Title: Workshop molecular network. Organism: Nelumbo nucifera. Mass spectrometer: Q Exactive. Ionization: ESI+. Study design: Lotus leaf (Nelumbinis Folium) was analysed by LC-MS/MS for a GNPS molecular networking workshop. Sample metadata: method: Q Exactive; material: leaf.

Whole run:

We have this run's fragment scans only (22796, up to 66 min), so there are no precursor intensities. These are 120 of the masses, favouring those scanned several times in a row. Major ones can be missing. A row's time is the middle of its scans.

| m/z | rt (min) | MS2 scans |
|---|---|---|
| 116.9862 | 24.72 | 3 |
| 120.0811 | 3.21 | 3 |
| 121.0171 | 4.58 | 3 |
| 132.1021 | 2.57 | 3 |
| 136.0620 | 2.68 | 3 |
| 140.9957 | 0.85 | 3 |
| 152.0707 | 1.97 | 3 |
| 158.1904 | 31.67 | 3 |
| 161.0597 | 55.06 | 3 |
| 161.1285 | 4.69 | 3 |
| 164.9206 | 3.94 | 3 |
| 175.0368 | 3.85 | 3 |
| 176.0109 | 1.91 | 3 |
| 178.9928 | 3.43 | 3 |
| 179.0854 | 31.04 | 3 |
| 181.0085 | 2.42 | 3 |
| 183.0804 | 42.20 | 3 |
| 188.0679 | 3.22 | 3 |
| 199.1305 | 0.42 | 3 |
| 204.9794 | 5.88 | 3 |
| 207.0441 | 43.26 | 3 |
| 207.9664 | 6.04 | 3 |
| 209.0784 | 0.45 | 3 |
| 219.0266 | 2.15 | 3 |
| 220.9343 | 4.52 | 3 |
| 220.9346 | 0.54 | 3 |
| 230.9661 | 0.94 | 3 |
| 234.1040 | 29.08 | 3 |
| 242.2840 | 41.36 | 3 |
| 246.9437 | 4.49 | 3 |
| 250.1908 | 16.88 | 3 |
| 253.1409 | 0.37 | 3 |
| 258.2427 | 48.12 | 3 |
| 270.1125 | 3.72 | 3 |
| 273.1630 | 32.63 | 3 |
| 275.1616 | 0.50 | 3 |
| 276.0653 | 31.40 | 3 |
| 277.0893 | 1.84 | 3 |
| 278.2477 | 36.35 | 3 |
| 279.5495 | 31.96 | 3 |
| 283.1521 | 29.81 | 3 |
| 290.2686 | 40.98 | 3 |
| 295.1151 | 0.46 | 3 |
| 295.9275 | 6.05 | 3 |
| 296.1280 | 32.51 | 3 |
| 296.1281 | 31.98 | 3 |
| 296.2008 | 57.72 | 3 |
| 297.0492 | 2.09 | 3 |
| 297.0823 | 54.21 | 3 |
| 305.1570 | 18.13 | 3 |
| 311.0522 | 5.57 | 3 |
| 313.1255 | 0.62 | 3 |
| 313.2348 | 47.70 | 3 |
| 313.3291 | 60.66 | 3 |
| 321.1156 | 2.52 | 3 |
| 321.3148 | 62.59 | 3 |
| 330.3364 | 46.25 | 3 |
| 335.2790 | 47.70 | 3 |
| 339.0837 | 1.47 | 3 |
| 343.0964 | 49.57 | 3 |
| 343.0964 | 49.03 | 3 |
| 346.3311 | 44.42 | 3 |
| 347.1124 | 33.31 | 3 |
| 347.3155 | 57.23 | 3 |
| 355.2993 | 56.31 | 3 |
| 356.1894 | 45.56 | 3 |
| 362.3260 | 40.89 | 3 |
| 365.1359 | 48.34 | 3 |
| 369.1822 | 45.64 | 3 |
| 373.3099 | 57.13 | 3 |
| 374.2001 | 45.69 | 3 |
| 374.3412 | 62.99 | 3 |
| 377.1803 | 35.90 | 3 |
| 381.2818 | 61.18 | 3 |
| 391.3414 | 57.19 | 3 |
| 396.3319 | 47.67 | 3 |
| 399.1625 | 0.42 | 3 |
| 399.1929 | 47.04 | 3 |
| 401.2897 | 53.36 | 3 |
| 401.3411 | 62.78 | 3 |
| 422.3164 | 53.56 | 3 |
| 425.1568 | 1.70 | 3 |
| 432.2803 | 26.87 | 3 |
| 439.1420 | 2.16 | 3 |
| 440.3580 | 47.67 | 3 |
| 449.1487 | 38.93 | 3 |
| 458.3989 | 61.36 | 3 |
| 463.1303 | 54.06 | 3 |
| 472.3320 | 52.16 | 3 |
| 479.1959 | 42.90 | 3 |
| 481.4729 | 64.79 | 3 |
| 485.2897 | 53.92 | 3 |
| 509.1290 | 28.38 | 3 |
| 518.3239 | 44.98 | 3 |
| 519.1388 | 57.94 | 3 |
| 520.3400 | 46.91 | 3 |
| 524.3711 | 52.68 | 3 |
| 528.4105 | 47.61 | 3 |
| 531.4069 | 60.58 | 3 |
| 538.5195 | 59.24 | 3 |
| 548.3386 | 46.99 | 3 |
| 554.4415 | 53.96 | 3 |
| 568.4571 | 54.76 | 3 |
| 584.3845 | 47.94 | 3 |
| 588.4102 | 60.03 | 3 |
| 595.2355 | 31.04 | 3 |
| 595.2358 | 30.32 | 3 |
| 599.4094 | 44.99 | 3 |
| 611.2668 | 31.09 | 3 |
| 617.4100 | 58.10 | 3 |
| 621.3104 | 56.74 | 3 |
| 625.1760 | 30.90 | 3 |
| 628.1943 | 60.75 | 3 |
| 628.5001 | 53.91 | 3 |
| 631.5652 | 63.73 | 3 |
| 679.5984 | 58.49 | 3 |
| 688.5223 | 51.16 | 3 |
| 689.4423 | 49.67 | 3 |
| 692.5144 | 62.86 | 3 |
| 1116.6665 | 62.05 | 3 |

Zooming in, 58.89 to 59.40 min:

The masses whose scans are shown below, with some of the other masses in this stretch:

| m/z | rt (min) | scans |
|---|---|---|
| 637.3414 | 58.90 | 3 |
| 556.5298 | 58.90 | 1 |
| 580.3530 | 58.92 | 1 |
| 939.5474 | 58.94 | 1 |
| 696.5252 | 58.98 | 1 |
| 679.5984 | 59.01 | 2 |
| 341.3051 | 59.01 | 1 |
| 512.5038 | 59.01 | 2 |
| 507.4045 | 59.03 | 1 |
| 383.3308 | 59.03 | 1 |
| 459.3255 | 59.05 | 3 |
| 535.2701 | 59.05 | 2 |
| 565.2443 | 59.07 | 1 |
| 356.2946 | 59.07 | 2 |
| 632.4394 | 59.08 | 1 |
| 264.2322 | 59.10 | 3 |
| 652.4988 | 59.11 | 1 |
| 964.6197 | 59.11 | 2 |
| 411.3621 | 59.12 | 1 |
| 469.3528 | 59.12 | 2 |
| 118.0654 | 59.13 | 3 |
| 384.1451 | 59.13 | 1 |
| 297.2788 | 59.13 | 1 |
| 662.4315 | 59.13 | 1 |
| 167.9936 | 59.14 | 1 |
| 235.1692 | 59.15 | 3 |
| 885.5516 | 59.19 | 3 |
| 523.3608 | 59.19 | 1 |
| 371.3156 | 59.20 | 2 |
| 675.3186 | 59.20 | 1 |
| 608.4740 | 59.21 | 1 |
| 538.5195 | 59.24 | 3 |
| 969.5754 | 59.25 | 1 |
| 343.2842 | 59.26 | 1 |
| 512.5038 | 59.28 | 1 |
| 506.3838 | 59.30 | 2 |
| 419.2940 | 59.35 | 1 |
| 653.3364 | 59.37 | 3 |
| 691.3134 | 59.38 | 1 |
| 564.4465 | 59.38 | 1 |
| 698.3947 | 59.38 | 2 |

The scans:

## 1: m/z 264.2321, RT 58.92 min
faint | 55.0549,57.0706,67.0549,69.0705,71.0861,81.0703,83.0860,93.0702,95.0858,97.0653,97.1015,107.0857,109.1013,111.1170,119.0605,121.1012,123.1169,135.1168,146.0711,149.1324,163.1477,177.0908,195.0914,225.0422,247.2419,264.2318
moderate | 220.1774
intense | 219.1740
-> Ion formula C17H30NO+; adduct and structure open. Likely class: Benzene and substituted derivatives.
Annotated peaks: 57.0706 C4H9+ | 67.0549 C5H7+ | 69.0705 C5H9+ | 81.0703 C6H9+ | 83.0860 C6H11+ | 95.0858 C7H11+ | 97.1015 C7H13+ | 107.0857 C8H11+ | 109.1013 C8H13+ | 121.1012 C9H13+ | 135.1168 C10H15+ | 149.1324 C11H17+ | 219.1740 C15H23O+ (loss of C2H7N) | 264.2318 precursor

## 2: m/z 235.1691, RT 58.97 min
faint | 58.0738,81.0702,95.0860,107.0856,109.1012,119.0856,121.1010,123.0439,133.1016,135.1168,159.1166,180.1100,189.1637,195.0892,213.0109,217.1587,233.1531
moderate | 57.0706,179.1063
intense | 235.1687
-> Tentatively 3,5-Ditert-butyl-4-hydroxybenzaldehyde, CC(C)(C)c1cc(C=O)cc(C(C)(C)C)c1O or a related isomer (C15H22O2, [M+H]+).
Annotated peaks: 57.0706 C4H9+ | 81.0702 C6H9+ | 95.0860 C7H11+ | 109.1012 C8H13+ | 123.0439 C7H7O2+ | 179.1063 C11H15O2+ (loss of C4H8) | 235.1687 precursor
Chance of each structure for C15H22O2 [M+H]+: 3,5-Ditert-butyl-4-hydroxybenzaldehyde, CC(C)(C)c1cc(C=O)cc(C(C)(C)C)c1O: 0.43 | 3,5-Di-tert-butylsalicylaldehyde, CC(C)(C)c1cc(C=O)c(O)c(C(C)(C)C)c1: 0.06 | other: 0.51

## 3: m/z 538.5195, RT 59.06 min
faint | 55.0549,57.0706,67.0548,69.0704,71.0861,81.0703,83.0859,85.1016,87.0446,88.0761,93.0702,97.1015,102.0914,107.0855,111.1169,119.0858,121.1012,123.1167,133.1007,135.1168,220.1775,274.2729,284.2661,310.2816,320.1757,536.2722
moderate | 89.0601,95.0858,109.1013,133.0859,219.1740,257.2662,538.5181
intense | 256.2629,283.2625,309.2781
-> Tentative composition C34H68NO3+.
Annotated peaks: 55.0549 C4H7+ | 57.0706 C4H9+ | 67.0548 C5H7+ | 69.0704 C5H9+ | 71.0861 C5H11+ | 81.0703 C6H9+ | 83.0859 C6H11+ | 85.1016 C6H13+ | 87.0446 C4H7O2+ | 88.0761 C4H10NO+ | 93.0702 C7H9+ | 95.0858 C7H11+ | 97.1015 C7H13+ | 102.0914 C5H12NO+ | 107.0855 C8H11+ | 109.1013 C8H13+ | 111.1169 C8H15+ | 119.0858 C9H11+ | 121.1012 C9H13+ | 123.1167 C9H15+ | 133.1007 C10H13+ | 135.1168 C10H15+ | 219.1740 C15H23O+ | 256.2629 C16H34NO+ | 283.2625 C18H35O2+ | 538.5181 precursor

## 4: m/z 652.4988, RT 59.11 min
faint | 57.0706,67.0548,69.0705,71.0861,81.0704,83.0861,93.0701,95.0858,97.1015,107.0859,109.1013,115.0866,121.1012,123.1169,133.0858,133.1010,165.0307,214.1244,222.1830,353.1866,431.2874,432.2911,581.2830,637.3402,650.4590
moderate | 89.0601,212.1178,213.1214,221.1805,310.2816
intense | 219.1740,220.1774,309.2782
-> By mass alone: 133.1010 C10H13+, 133.0858 C6H13O3+, 115.0866 C5H11N2O+, 95.0858 C7H11+, 89.0601 C4H9O2+, 81.0704 C6H9+. Commonly read as 89.0601 (polyethylene glycol unit), though other structures fit. Formula: undetermined. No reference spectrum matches.

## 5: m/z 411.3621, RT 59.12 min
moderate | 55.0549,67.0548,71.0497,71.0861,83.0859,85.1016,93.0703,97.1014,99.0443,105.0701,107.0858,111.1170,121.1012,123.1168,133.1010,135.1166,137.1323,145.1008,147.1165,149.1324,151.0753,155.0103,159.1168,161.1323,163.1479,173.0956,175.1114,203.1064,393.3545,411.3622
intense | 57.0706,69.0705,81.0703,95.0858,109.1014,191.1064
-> Tentative composition C29H47O+.
Annotated peaks: 55.0549 C4H7+ | 57.0706 C4H9+ | 67.0548 C5H7+ | 69.0705 C5H9+ | 71.0497 C4H7O+ | 71.0861 C5H11+ | 81.0703 C6H9+ | 83.0859 C6H11+ | 85.1016 C6H13+ | 93.0703 C7H9+ | 95.0858 C7H11+ | 97.1014 C7H13+ | 105.0701 C8H9+ | 107.0858 C8H11+ | 109.1014 C8H13+ | 111.1170 C8H15+ | 121.1012 C9H13+ | 123.1168 C9H15+ | 133.1010 C10H13+ | 135.1166 C10H15+ | 137.1323 C10H17+ | 145.1008 C11H13+ | 147.1165 C11H15+ | 149.1324 C11H17+ | 159.1168 C12H15+ | 161.1323 C12H17+ | 163.1479 C12H19+ | 173.0956 C12H13O+ | 175.1114 C12H15O+ | 411.3622 precursor

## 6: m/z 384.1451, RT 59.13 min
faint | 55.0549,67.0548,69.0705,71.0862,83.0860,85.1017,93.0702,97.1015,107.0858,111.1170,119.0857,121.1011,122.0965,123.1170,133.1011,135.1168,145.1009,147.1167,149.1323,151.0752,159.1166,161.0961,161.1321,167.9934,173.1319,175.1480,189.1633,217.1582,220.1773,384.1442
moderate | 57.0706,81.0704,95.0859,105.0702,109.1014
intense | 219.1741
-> By mass alone: 161.1321 C12H17+, 159.1166 C12H15+, 149.1323 C11H17+, 147.1167 C11H15+, 135.1168 C10H15+, 133.1011 C10H13+, 123.1170 C9H15+, 122.0965 C8H12N+, 121.1011 C9H13+, 119.0857 C9H11+, 109.1014 C8H13+, 107.0858 C8H11+, 105.0702 C8H9+, 97.1015 C7H13+, 95.0859 C7H11+, 93.0702 C7H9+, 85.1017 C6H13+, 83.0860 C6H11+, 81.0704 C6H9+. Ranked ion formulas (unconfirmed): C22H26NOS2+ 0.18. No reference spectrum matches.

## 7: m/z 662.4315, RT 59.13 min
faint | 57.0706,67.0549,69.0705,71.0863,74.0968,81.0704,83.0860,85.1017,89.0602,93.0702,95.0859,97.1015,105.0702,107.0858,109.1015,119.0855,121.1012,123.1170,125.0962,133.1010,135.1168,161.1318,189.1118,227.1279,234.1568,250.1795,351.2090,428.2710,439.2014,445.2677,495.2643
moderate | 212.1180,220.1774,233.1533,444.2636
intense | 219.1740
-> Tentative composition C30H64NO14+. This spectrum alone may not be enough to confirm it.
Annotated peaks: 57.0706 C4H9+ | 67.0549 C5H7+ | 69.0705 C5H9+ | 81.0704 C6H9+ | 83.0860 C6H11+ | 93.0702 C7H9+ | 95.0859 C7H11+ | 97.1015 C7H13+ | 107.0858 C8H11+ | 109.1015 C8H13+ | 121.1012 C9H13+ | 125.0962 C8H13O+ | 133.1010 C10H13+ | 189.1118 C9H17O4+ | 219.1740 C15H23O+ | 227.1279 C12H19O4+ | 233.1533 C15H21O2+
Chance of each structure for C30H60O14 [M+NH4]+: C=CCOCCOCCOCCOCCOCCOCCOCCOCCOCCOCCOCCOCCOCCOC: 0.11 | other: 0.89

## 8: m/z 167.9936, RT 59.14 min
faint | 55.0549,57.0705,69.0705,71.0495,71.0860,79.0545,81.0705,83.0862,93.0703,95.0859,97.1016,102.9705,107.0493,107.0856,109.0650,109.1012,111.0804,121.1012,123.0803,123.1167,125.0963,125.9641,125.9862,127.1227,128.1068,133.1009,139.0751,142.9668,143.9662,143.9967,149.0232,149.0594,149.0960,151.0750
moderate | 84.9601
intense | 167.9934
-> Formula: undetermined. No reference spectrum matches.

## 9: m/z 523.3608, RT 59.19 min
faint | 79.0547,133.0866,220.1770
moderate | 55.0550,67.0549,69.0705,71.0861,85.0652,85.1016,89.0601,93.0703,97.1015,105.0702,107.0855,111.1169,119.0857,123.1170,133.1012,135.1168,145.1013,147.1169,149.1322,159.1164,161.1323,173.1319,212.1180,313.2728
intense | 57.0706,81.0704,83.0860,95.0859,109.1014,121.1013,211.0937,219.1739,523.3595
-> Tentative composition C28H52NaO7+. This spectrum alone may not be enough to confirm it.
Annotated peaks: 55.0550 C4H7+ | 57.0706 C4H9+ | 67.0549 C5H7+ | 69.0705 C5H9+ | 71.0861 C5H11+ | 79.0547 C6H7+ | 81.0704 C6H9+ | 83.0860 C6H11+ | 85.0652 C5H9O+ | 85.1016 C6H13+ | 93.0703 C7H9+ | 95.0859 C7H11+ | 97.1015 C7H13+ | 105.0702 C8H9+ | 107.0855 C8H11+ | 109.1014 C8H13+ | 111.1169 C8H15+ | 119.0857 C9H11+ | 121.1013 C9H13+ | 123.1170 C9H15+ | 133.1012 C10H13+ | 135.1168 C10H15+ | 145.1013 C11H13+ | 147.1169 C11H15+ | 149.1322 C11H17+ | 159.1164 C12H15+ | 161.1323 C12H17+ | 173.1319 C13H17+ | 211.0937 C9H16NaO4+ | 219.1739 C15H23O+ | 523.3595 precursor

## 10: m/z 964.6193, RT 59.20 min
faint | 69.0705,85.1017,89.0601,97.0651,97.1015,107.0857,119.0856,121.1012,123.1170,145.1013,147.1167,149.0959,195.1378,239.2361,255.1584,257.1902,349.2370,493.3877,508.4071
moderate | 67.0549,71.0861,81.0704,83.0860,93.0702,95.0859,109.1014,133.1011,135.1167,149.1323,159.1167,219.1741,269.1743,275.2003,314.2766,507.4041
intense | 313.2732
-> By mass alone: 159.1167 C12H15+, 149.1323 C11H17+, 149.0959 C10H13O+, 147.1167 C11H15+, 145.1013 C11H13+, 135.1167 C10H15+, 133.1011 C10H13+, 123.1170 C9H15+, 121.1012 C9H13+, 119.0856 C9H11+, 109.1014 C8H13+, 107.0857 C8H11+, 97.1015 C7H13+, 97.0651 C6H9O+, 95.0859 C7H11+, 93.0702 C7H9+, 89.0601 C4H9O2+, 85.1017 C6H13+, 83.0860 C6H11+, 81.0704 C6H9+. Formula: undetermined. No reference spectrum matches.

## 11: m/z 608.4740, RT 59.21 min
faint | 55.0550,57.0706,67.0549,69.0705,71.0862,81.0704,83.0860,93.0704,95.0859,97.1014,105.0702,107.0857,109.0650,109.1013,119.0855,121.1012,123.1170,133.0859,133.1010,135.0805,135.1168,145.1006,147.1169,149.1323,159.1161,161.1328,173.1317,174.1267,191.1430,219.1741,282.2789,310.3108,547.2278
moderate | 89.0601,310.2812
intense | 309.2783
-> Ion C32H66NO9+, likely [M+NH4]+ of C32H62O9; structure open. Likely class: Fatty Acyls.
Annotated peaks: 57.0706 C4H9+ | 67.0549 C5H7+ | 69.0705 C5H9+ | 81.0704 C6H9+ | 83.0860 C6H11+ | 93.0704 C7H9+ | 95.0859 C7H11+ | 97.1014 C7H13+ | 107.0857 C8H11+ | 109.0650 C7H9O+ | 109.1013 C8H13+ | 121.1012 C9H13+ | 133.1010 C10H13+ | 135.1168 C10H15+ | 219.1741 C15H23O+ | 309.2783 C20H37O2+
Chance of each structure for C32H62O9 [M+NH4]+: CCCCCCCCC=CCCCCCCCC(=O)OCCOCCOCCOCCOCCOCCOCCO (in silico): 0.17 | other: 0.83

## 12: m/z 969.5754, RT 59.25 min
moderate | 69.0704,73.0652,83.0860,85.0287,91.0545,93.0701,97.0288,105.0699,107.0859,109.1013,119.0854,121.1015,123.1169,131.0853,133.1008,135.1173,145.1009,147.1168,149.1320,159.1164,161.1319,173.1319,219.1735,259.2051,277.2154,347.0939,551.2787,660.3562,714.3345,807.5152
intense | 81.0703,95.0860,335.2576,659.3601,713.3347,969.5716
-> By mass alone: 147.1168 C11H15+, 145.1009 C11H13+, 135.1173 C10H15+, 133.1008 C10H13+, 131.0853 C10H11+, 123.1169 C9H15+, 121.1015 C9H13+, 119.0854 C9H11+, 109.1013 C8H13+, 107.0859 C8H11+, 105.0699 C8H9+, 97.0288 C5H5O2+, 95.0860 C7H11+, 93.0701 C7H9+, 91.0545 C7H7+, 85.0287 C4H5O2+, 83.0860 C6H11+, 81.0703 C6H9+, 73.0652 C4H9O+, 69.0704 C5H9+. Commonly read as 91.0545 (benzyl or tropylium), though other structures fit. Formula: undetermined. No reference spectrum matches.

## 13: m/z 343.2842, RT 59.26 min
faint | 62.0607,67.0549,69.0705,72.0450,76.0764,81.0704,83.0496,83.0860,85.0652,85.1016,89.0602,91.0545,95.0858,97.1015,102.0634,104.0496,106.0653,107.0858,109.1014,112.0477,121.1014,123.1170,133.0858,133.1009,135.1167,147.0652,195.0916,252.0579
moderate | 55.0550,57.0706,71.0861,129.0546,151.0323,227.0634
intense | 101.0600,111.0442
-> Ion C20H39O4+, likely [M+H]+ of C20H38O4; structure open. Likely class: Fatty Acyls.
Annotated peaks: 55.0550 C4H7+ | 57.0706 C4H9+ | 67.0549 C5H7+ | 69.0705 C5H9+ | 71.0861 C5H11+ | 81.0704 C6H9+ | 83.0496 C5H7O+ | 83.0860 C6H11+ | 85.1016 C6H13+ | 91.0545 C7H7+ | 95.0858 C7H11+ | 101.0600 C5H9O2+ | 107.0858 C8H11+ | 109.1014 C8H13+ | 111.0442 C6H7O2+ | 121.1014 C9H13+ | 123.1170 C9H15+ | 129.0546 C6H9O3+ | 133.1009 C10H13+ | 147.0652 C6H11O4+

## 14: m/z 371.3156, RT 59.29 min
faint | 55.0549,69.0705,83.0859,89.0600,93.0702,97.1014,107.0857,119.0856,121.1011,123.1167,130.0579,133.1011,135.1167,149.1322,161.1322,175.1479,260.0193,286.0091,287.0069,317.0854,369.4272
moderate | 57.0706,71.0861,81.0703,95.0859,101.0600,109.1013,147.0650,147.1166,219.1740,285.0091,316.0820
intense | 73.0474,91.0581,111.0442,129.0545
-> Likely Di(2-ethylhexyl) adipate, CCCCC(CC)COC(=O)CCCCC(=O)OCC(CC)CCCC or a close isomer (C22H42O4, [M+H]+). Likely class: Fatty Acyls.
Annotated peaks: 55.0549 C4H7+ | 57.0706 C4H9+ | 69.0705 C5H9+ | 71.0861 C5H11+ | 81.0703 C6H9+ | 83.0859 C6H11+ | 93.0702 C7H9+ | 95.0859 C7H11+ | 97.1014 C7H13+ | 101.0600 C5H9O2+ | 107.0857 C8H11+ | 109.1013 C8H13+ | 111.0442 C6H7O2+ | 119.0856 C9H11+ | 121.1011 C9H13+ | 123.1167 C9H15+ | 129.0545 C6H9O3+ | 133.1011 C10H13+ | 135.1167 C10H15+ | 147.0650 C6H11O4+ | 147.1166 C11H15+ | 149.1322 C11H17+ | 161.1322 C12H17+ | 175.1479 C13H19+
Chance of each structure for C22H42O4 [M+H]+: Di(2-ethylhexyl) adipate, CCCCC(CC)COC(=O)CCCCC(=O)OCC(CC)CCCC: 0.29 | Dioctyl adipate, CCCCCCCCOC(=O)CCCCC(=O)OCCCCCCCC: 0.13 | other: 0.58

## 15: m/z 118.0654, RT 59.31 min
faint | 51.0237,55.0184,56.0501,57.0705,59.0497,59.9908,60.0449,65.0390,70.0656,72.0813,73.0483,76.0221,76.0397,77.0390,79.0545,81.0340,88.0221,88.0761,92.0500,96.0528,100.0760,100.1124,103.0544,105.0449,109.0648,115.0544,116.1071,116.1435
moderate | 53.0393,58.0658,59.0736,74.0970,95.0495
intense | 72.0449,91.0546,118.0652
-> Ion formula C8H8N+; adduct and structure open.

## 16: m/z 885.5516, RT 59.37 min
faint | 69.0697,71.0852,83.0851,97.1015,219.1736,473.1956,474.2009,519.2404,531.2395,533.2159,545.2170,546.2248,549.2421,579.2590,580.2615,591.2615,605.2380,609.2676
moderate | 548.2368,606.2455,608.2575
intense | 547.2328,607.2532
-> Tentatively Pheophytin-b, C=Cc1c(C)c2cc3nc(c4c5[nH]c(cc6nc(cc1[nH]2)C(C=O)=C6CC)c(C)c5C(=O)C4C(=O)OC)C(CCC(=O)OCC=C(C)CCCC(C)CCCC(C)CCCC(C)C)C3C or a related isomer (C55H72N4O6, [M+H]+).

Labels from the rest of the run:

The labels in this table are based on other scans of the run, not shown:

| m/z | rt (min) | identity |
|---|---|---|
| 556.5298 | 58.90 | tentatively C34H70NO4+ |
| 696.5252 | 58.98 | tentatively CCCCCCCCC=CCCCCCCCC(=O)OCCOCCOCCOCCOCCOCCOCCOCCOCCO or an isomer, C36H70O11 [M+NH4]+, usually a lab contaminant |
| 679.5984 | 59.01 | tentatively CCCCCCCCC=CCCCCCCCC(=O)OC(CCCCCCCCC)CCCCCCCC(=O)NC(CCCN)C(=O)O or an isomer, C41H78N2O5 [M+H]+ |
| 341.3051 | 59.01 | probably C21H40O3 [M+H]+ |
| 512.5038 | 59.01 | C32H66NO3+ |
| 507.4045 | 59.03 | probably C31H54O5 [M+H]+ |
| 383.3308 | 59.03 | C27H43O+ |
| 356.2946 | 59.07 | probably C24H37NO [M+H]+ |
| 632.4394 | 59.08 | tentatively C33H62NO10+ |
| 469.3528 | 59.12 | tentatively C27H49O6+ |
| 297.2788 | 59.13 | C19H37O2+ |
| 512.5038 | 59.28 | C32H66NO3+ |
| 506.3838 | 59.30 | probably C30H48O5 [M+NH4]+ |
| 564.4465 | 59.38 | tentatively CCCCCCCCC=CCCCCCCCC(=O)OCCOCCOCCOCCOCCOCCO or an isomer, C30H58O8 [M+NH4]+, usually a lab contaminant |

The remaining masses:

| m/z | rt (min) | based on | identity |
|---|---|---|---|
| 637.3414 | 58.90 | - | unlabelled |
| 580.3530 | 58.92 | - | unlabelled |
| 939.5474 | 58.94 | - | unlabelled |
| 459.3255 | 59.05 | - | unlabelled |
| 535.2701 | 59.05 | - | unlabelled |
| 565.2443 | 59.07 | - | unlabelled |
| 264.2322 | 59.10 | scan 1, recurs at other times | C17H30NO+ (perhaps background, or a peak's tail) |
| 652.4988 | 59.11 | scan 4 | unlabelled |
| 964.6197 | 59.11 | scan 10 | unlabelled |
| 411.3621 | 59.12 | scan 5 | tentatively C29H47O+ |
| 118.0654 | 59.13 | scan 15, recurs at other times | probably C8H8N+ (perhaps background, or a peak's tail) |
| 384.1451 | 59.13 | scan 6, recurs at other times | unlabelled (perhaps background, or a peak's tail) |
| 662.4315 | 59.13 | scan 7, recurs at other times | tentatively C30H64NO14+ (perhaps background, or a peak's tail) |
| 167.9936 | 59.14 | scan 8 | unlabelled |
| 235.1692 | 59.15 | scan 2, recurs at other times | tentatively 3,5-Ditert-butyl-4-hydroxybenzaldehyde or an isomer, C15H22O2 [M+H]+, usually a lab contaminant (perhaps background, or a peak's tail) |
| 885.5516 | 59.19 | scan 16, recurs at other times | tentatively Pheophytin-b or an isomer, C55H72N4O6 [M+H]+ (perhaps background, or a peak's tail) |
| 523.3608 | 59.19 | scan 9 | tentatively C28H52NaO7+ |
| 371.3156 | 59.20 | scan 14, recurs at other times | likely Di(2-ethylhexyl) adipate or an isomer, C22H42O4 [M+H]+, usually a lab contaminant (perhaps background, or a peak's tail) |
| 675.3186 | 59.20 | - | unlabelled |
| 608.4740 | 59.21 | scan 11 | probably C32H62O9 [M+NH4]+ |
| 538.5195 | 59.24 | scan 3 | tentatively C34H68NO3+ |
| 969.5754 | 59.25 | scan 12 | unlabelled |
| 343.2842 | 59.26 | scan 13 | probably C20H38O4 [M+H]+ |
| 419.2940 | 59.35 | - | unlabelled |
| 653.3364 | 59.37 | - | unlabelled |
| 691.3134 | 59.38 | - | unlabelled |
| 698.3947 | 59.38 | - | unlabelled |